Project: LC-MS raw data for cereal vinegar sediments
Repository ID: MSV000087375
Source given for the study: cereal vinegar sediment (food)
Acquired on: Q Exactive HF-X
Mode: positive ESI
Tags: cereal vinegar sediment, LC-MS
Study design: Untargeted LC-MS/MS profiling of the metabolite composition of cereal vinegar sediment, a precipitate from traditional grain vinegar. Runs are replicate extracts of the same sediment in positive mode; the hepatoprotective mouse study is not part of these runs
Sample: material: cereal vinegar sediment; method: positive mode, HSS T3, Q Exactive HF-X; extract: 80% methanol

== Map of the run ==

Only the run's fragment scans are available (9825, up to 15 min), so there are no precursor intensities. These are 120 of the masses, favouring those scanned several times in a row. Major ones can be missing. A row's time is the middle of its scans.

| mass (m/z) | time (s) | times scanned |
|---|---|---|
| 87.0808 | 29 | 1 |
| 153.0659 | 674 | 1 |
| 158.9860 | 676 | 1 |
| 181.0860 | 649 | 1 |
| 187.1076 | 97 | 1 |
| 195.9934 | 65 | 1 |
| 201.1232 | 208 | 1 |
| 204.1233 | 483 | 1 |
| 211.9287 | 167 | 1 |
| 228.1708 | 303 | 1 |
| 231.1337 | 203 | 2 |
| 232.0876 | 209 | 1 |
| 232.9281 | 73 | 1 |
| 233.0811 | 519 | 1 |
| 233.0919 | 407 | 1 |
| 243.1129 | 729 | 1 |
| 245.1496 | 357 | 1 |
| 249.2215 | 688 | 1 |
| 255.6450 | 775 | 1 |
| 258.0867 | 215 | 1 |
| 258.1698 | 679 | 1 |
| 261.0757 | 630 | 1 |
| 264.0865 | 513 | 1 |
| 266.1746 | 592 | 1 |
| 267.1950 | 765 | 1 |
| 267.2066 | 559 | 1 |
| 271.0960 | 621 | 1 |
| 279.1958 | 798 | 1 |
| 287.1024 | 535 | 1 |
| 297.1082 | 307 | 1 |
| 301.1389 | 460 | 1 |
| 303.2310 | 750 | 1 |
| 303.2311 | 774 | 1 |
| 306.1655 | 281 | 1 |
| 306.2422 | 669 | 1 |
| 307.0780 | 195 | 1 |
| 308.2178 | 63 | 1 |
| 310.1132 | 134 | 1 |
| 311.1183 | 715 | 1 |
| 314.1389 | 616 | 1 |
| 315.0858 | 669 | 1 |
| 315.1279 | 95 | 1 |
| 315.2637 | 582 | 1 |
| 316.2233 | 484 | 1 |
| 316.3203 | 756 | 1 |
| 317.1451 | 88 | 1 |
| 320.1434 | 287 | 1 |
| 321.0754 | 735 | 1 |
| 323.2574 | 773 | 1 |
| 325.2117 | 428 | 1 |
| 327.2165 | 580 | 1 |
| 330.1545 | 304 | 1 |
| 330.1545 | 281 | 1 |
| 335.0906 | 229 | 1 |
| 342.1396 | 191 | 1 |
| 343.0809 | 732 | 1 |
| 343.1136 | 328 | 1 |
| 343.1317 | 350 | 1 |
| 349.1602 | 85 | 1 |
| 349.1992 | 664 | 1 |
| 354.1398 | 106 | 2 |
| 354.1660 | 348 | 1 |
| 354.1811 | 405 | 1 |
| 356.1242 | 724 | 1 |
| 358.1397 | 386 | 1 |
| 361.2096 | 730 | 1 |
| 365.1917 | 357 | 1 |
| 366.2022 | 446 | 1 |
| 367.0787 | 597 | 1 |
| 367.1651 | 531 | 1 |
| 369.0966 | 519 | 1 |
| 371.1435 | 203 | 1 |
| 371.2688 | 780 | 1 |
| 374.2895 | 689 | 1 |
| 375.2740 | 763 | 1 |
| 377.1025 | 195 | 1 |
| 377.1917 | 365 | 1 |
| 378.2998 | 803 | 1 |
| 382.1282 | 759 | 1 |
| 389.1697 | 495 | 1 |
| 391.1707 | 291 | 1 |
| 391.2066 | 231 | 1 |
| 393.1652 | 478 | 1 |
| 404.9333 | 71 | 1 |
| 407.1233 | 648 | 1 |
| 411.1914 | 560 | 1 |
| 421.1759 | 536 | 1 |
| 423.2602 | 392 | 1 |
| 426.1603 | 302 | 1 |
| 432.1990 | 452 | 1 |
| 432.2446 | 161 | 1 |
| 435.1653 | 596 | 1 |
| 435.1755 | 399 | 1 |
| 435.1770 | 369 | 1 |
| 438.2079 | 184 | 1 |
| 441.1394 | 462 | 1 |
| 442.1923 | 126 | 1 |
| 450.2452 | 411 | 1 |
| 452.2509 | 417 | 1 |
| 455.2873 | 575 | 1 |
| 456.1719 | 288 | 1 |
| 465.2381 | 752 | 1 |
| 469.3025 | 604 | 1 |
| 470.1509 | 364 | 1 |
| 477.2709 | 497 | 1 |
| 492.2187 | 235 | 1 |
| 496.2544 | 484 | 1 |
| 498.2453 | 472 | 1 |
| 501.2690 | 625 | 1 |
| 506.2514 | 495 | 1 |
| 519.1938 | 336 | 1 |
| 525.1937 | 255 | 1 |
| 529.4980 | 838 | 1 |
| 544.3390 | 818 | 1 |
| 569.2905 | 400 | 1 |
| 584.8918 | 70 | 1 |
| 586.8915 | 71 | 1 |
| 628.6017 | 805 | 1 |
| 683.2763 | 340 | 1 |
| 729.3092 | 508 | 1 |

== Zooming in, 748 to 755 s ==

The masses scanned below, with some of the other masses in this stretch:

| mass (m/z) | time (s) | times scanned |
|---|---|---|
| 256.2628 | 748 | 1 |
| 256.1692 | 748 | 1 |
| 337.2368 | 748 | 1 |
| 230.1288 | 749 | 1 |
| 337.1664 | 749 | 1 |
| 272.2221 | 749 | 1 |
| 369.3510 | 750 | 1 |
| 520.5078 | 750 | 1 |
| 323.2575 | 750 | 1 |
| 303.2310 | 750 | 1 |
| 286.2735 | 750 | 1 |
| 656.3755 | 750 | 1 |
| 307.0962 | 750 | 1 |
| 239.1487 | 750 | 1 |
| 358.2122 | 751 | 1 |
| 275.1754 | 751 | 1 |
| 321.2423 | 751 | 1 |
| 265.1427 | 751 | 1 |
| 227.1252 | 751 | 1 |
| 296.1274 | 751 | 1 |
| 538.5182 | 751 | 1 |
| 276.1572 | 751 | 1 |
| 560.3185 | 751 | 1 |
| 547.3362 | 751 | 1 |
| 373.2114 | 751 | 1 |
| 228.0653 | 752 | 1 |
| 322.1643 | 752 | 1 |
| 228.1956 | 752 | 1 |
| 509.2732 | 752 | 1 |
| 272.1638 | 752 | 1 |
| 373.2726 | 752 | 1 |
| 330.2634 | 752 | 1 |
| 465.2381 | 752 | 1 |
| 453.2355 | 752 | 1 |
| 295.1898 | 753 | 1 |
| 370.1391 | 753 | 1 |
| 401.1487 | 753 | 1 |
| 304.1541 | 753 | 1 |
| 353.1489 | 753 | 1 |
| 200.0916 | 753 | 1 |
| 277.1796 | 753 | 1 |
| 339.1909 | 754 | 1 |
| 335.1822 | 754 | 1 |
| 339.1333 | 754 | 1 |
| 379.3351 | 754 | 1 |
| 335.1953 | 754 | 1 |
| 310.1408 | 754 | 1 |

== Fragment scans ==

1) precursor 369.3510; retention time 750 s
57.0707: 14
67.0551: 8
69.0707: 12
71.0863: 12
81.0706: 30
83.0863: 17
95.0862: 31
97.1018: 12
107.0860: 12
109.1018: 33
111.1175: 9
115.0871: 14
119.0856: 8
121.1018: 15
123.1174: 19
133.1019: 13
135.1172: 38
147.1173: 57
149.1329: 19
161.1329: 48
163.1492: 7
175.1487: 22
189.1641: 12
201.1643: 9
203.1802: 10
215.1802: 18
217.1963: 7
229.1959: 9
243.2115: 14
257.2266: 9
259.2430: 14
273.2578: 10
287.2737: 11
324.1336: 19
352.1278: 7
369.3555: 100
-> The ion is C27H45+. Estimated probability 1.00. Likely class: Steroids and steroid derivatives.
Fragment ions:
57.0707 C4H9+
67.0551 C5H7+
69.0707 C5H9+
71.0863 C5H11+
81.0706 C6H9+
83.0863 C6H11+
95.0862 C7H11+
97.1018 C7H13+
107.0860 C8H11+
109.1018 C8H13+
111.1175 C8H15+
119.0856 C9H11+
121.1018 C9H13+
123.1174 C9H15+
133.1019 C10H13+
135.1172 C10H15+
147.1173 C11H15+
149.1329 C11H17+
161.1329 C12H17+
163.1492 C12H19+
175.1487 C13H19+
189.1641 C14H21+
201.1643 C15H21+
203.1802 C15H23+
215.1802 C16H23+
217.1963 C16H25+
229.1959 C17H25+
243.2115 C18H27+
257.2266 C19H29+
259.2430 C19H31+
273.2578 C20H33+ (C7H12 lost)
287.2737 C21H35+ (C6H10 lost)
369.3555 C27H45+ (precursor)

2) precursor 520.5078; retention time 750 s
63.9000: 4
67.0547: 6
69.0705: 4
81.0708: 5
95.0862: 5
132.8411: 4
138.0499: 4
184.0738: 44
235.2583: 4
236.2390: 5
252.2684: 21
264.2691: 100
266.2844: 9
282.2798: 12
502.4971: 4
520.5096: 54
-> The ion is best explained as C34H66NO2+.
Fragment ions:
67.0547 C5H7+
69.0705 C5H9+
81.0708 C6H9+
95.0862 C7H11+
236.2390 C16H30N+
264.2691 C18H34N+
266.2844 C18H36N+
282.2798 C18H36NO+
520.5096 C34H66NO2+ (precursor)

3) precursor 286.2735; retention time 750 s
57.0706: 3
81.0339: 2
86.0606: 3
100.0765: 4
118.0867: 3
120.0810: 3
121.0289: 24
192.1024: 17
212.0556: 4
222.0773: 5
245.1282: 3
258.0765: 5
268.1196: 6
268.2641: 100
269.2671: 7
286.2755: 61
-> Likely formula C17H35NO2 ([M+H]+, ion C17H36NO2+). Estimated probability 0.83.
Fragment ions:
100.0765 C5H10NO+
268.2641 C17H34NO+ (H2O lost)
286.2755 C17H36NO2+ (precursor)

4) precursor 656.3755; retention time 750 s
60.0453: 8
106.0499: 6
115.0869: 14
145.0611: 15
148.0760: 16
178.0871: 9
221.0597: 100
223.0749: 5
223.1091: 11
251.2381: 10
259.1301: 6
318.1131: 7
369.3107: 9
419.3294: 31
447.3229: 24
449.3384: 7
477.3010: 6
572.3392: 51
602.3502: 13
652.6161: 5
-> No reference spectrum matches. No confident formula. Low-mass fragments fit 145.0611 C5H9N2O3+, 115.0869 C5H11N2O+, 106.0499 C3H8NO3+, 60.0453 C2H6NO+.

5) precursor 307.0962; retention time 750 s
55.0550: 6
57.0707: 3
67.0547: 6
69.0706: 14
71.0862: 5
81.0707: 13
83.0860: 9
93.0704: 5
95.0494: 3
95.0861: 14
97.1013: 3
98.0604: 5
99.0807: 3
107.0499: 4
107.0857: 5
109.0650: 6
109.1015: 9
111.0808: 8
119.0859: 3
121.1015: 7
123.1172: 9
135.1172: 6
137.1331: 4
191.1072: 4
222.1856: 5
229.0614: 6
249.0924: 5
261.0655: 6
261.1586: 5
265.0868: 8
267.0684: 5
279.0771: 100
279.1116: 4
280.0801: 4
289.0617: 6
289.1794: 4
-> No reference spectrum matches. Ranked ion formulas (unconfirmed): C14H16ClN4O2+ 0.09. Low-mass fragments fit 135.1172 C10H15+, 123.1172 C9H15+, 121.1015 C9H13+, 111.0808 C7H11O+, 109.1015 C8H13+, 109.0650 C7H9O+, 95.0861 C7H11+, 83.0860 C6H11+, 81.0707 C6H9+, 69.0706 C5H9+, 67.0547 C5H7+, 55.0550 C4H7+.

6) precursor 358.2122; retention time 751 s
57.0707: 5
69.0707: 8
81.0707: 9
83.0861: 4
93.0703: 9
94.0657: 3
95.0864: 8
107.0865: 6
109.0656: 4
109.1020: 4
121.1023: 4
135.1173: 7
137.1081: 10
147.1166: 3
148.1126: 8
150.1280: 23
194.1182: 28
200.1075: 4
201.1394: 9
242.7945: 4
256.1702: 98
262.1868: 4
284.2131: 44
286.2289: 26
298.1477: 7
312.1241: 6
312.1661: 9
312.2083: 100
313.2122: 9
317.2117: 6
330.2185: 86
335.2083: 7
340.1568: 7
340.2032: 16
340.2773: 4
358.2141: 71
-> Formula only (level 4): C20H27N3O3, [M+H]+.
Fragment ions:
57.0707 C4H9+
69.0707 C5H9+
81.0707 C6H9+
83.0861 C6H11+
93.0703 C7H9+
95.0864 C7H11+
107.0865 C8H11+
109.0656 C7H9O+
109.1020 C8H13+
121.1023 C9H13+
135.1173 C10H15+
137.1081 C8H13N2+
148.1126 C10H14N+
150.1280 C10H16N+
194.1182 C11H16NO2+
201.1394 C13H17N2+
256.1702 C17H22NO+
284.2131 C18H26N3+ (C2H2O3 lost)
286.2289 C18H28N3+ (C2O3 lost)
312.2083 C19H26N3O+ (CH2O2 lost)
330.2185 C19H28N3O2+ (CO lost)
340.2032 C20H26N3O2+ (H2O lost)
358.2141 C20H28N3O3+ (precursor)

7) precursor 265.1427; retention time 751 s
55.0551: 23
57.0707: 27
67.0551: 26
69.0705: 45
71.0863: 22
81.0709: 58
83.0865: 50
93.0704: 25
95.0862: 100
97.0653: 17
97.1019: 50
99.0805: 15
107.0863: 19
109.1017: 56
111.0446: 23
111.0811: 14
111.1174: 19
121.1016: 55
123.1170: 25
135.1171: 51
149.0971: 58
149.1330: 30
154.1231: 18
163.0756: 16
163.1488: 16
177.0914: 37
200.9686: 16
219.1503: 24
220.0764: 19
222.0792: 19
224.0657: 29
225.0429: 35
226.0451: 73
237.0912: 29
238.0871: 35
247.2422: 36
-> The ion is C15H21O4+. Estimated probability 1.00.
Fragment ions:
55.0551 C4H7+
57.0707 C4H9+
67.0551 C5H7+
69.0705 C5H9+
71.0863 C5H11+
81.0709 C6H9+
83.0865 C6H11+
93.0704 C7H9+
95.0862 C7H11+
97.0653 C6H9O+
97.1019 C7H13+
99.0805 C6H11O+
107.0863 C8H11+
109.1017 C8H13+
111.0446 C6H7O2+
111.0811 C7H11O+
111.1174 C8H15+
121.1016 C9H13+
123.1170 C9H15+
135.1171 C10H15+
149.0971 C10H13O+
149.1330 C11H17+
163.0756 C10H11O2+
163.1488 C12H19+
177.0914 C11H13O2+ (C4H8O2 lost)

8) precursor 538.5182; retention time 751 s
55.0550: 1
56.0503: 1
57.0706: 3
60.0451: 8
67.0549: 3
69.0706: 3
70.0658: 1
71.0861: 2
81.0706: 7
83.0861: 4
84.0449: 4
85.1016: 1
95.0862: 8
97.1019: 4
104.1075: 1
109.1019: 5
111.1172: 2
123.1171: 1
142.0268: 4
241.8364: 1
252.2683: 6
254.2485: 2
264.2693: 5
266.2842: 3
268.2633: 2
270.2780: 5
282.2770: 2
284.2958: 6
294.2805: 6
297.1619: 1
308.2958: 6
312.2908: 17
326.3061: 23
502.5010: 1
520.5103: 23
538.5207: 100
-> The ion is C34H68NO3+. Estimated probability 1.00.
Fragment ions:
55.0550 C4H7+
56.0503 C3H6N+
57.0706 C4H9+
60.0451 C2H6NO+
67.0549 C5H7+
69.0706 C5H9+
70.0658 C4H8N+
71.0861 C5H11+
81.0706 C6H9+
83.0861 C6H11+
84.0449 C4H6NO+
85.1016 C6H13+
95.0862 C7H11+
97.1019 C7H13+
104.1075 C5H14NO+
109.1019 C8H13+
111.1172 C8H15+
123.1171 C9H15+
254.2485 C16H32NO+
264.2693 C18H34N+
284.2958 C18H38NO+
294.2805 C19H36NO+
308.2958 C20H38NO+
312.2908 C19H38NO2+
326.3061 C20H40NO2+
502.5010 C34H64NO+ (2 H2O lost)
520.5103 C34H66NO2+ (H2O lost)
538.5207 C34H68NO3+ (precursor)

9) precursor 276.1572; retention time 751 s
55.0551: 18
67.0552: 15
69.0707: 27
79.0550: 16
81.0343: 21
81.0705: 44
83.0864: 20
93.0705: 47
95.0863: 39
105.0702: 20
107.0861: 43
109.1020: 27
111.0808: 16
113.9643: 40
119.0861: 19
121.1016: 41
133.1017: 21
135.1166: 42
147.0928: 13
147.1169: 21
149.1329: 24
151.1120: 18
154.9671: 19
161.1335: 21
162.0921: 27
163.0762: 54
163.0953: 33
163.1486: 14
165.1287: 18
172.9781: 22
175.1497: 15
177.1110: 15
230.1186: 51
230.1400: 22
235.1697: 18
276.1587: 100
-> The ion is C14H23NNaO3+. This ion alone may not settle the call. Estimated probability 0.92.
Fragment ions:
55.0551 C4H7+
67.0552 C5H7+
69.0707 C5H9+
79.0550 C6H7+
81.0343 C5H5O+
81.0705 C6H9+
83.0864 C6H11+
93.0705 C7H9+
95.0863 C7H11+
105.0702 C8H9+
107.0861 C8H11+
109.1020 C8H13+
111.0808 C7H11O+
119.0861 C9H11+
121.1016 C9H13+
133.1017 C10H13+
135.1166 C10H15+
147.1169 C11H15+
149.1329 C11H17+
151.1120 C10H15O+
161.1335 C12H17+
162.0921 C10H12NO+
163.0762 C10H11O2+
163.1486 C12H19+
165.1287 C11H17O+
175.1497 C13H19+
276.1587 C14H23NNaO3+ (precursor)

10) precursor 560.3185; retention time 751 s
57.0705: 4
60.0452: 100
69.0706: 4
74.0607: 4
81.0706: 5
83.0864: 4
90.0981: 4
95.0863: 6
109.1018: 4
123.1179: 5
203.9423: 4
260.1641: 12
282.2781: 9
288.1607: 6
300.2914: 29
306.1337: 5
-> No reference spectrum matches. Ranked ion formulas (unconfirmed): C29H47NNaO8+ 0.36. Low-mass fragments fit 95.0863 C7H11+, 81.0706 C6H9+, 60.0452 C2H6NO+.

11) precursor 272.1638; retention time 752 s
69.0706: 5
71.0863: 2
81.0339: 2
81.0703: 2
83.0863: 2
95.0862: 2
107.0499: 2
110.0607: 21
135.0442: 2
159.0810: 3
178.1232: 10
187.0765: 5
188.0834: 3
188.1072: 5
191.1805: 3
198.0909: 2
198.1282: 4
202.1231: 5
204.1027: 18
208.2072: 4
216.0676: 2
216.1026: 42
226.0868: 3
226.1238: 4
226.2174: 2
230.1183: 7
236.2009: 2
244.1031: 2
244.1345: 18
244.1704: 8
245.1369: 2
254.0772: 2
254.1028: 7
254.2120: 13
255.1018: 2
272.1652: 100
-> The ion is C17H22NO2+. Estimated probability 0.98.
Fragment ions:
69.0706 C5H9+
81.0339 C5H5O+
81.0703 C6H9+
83.0863 C6H11+
95.0862 C7H11+
107.0499 C7H7O+
110.0607 C6H8NO+
135.0442 C8H7O2+
159.0810 C11H11O+
178.1232 C11H16NO+ (C6H6O lost)
187.0765 C12H11O2+ (C5H11N lost)
188.1072 C12H14NO+ (C5H8O lost)
198.1282 C14H16N+ (C3H6O2 lost)
202.1231 C13H16NO+ (C4H6O lost)
204.1027 C12H14NO2+ (C5H8 lost)
216.1026 C13H14NO2+ (C4H8 lost)
226.1238 C15H16NO+ (C2H6O lost)
230.1183 C14H16NO2+ (C3H6 lost)
244.1345 C15H18NO2+ (C2H4 lost)
244.1704 C16H22NO+ (CO lost)
272.1652 C17H22NO2+ (precursor)

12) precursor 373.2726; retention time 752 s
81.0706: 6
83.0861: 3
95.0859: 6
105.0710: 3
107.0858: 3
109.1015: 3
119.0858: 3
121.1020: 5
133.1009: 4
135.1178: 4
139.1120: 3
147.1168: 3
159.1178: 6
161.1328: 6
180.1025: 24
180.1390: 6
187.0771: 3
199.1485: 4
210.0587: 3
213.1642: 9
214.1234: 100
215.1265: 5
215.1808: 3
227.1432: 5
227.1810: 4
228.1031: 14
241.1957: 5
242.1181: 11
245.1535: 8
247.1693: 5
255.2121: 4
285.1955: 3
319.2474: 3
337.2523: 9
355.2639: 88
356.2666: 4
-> Best ion formula, uncertain: C24H37O3+.

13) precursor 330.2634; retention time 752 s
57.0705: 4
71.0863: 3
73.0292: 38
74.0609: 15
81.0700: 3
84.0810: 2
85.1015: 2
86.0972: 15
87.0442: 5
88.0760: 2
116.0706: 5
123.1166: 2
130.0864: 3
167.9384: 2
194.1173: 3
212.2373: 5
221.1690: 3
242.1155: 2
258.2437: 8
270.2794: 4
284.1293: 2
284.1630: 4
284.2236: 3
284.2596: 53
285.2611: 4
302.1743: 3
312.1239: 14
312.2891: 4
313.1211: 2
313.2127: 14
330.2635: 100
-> Likely formula C18H35NO4 ([M+H]+, ion C18H36NO4+). Estimated probability 0.84. Likely class: Carboxylic acids and derivatives.
Fragment ions:
57.0705 C4H9+
71.0863 C5H11+
73.0292 C3H5O2+
74.0609 C3H8NO+
81.0700 C6H9+
85.1015 C6H13+
86.0972 C5H12N+
87.0442 C4H7O2+
88.0760 C4H10NO+
116.0706 C5H10NO2+
123.1166 C9H15+
130.0864 C6H12NO2+
212.2373 C14H30N+
258.2437 C15H32NO2+ (C3H4O2 lost)
284.2236 C16H30NO3+ (C2H6O lost)
284.2596 C17H34NO2+ (CH2O2 lost)
330.2635 C18H36NO4+ (precursor)

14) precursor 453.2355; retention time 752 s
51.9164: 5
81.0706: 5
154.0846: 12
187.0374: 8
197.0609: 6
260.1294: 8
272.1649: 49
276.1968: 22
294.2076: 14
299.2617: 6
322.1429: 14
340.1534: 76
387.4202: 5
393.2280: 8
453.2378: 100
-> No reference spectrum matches. Ranked ion formulas (unconfirmed): C24H34N2NaO5+ 0.12. Low-mass fragments fit 81.0706 C6H9+.

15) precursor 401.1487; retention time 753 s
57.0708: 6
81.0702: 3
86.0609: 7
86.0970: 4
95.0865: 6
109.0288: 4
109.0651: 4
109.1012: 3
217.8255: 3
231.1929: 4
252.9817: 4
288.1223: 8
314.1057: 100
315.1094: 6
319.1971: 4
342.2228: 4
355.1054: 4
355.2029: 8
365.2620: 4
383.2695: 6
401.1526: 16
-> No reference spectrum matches. Ranked ion formulas (unconfirmed): C16H25N4O6S+ 0.08. Low-mass fragments fit 95.0865 C7H11+, 86.0609 C4H8NO+, 57.0708 C4H9+.

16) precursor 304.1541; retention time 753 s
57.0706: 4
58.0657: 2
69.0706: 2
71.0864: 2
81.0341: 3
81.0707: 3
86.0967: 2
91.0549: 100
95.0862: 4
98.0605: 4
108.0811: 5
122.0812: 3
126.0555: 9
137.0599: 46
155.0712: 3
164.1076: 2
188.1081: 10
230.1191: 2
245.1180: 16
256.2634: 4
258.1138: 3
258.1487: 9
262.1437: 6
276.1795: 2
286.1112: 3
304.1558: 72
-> The ion is C17H22NO4+. Estimated probability 1.00.
Fragment ions:
57.0706 C4H9+
91.0549 C7H7+
108.0811 C7H10N+
126.0555 C6H8NO2+
137.0599 C8H9O2+
188.1081 C12H14NO+
245.1180 C15H17O3+ (C2H5NO lost)
304.1558 C17H22NO4+ (precursor)

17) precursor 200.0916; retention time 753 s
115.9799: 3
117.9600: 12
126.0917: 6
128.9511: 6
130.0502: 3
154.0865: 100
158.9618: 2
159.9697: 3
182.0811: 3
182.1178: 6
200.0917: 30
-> The ion is C9H14NO4+. Estimated probability 0.99.
Fragment ions:
126.0917 C7H12NO+ (C2H2O3 lost)
154.0865 C8H12NO2+ (CH2O2 lost)
200.0917 C9H14NO4+ (precursor)

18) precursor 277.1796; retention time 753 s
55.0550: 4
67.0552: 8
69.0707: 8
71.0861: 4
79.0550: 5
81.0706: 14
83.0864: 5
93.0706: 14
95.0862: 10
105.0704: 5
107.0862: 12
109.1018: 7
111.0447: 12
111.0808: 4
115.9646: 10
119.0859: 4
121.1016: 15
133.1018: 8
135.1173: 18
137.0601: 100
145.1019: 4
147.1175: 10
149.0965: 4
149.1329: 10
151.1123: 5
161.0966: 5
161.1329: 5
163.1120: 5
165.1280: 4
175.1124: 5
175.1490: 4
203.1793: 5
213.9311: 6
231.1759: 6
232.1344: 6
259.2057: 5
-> The ion is C17H25O3+. Estimated probability 1.00.
Fragment ions:
67.0552 C5H7+
69.0707 C5H9+
79.0550 C6H7+
81.0706 C6H9+
83.0864 C6H11+
93.0706 C7H9+
95.0862 C7H11+
105.0704 C8H9+
107.0862 C8H11+
109.1018 C8H13+
111.0447 C6H7O2+
119.0859 C9H11+
121.1016 C9H13+
133.1018 C10H13+
135.1173 C10H15+
137.0601 C8H9O2+
145.1019 C11H13+
147.1175 C11H15+
149.1329 C11H17+
151.1123 C10H15O+
161.0966 C11H13O+
161.1329 C12H17+
163.1120 C11H15O+
165.1280 C11H17O+
175.1124 C12H15O+
175.1490 C13H19+
231.1759 C16H23O+ (CH2O2 lost)

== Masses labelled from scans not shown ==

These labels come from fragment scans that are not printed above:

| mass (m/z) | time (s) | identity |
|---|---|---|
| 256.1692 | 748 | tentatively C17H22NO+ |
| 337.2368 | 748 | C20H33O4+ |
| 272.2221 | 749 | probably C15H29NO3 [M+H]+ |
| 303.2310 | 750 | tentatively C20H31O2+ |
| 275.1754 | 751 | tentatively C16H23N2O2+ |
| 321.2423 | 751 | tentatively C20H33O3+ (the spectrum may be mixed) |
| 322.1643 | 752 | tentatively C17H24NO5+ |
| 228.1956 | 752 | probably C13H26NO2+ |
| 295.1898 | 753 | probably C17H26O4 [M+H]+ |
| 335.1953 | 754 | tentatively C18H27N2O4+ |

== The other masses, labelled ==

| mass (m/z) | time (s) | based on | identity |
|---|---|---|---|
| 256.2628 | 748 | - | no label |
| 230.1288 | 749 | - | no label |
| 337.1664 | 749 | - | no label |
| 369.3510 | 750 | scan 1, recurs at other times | C27H45+ (perhaps background, or a peak's tail) |
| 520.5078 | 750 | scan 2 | C34H66NO2+ |
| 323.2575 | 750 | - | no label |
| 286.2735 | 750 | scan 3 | probably C17H35NO2 [M+H]+ |
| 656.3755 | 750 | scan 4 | no label |
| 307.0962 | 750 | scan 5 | no label |
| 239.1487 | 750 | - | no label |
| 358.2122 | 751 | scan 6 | probably C20H27N3O3 [M+H]+ |
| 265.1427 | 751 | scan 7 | C15H21O4+ |
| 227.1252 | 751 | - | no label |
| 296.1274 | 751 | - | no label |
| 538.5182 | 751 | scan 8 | C34H68NO3+ |
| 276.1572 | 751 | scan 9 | probably C14H23NNaO3+ |
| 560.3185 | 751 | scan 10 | no label |
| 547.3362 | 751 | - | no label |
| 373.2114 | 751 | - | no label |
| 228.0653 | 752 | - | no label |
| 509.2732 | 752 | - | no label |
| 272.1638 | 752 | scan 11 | C17H22NO2+ |
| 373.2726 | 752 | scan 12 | tentatively C24H37O3+ |
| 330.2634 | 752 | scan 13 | probably C18H35NO4 [M+H]+ |
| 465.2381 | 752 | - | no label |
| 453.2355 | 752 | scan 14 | no label |
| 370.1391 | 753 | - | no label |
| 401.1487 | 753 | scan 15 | no label |
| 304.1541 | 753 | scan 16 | C17H22NO4+ |
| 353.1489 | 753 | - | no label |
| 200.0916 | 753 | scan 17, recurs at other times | C9H14NO4+ (perhaps background, or a peak's tail) |
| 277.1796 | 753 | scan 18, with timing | probably [M+H-H2O]+ of the molecule that gives 295.1898 (C17H26O4) |
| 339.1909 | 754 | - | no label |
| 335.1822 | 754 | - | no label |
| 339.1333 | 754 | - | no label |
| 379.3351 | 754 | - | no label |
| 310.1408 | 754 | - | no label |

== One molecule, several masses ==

- At 753 s, 2 masses probably come from one molecule, C17H26O4: 295.1898 [M+H]+ and 277.1796 [M+H-H2O]+.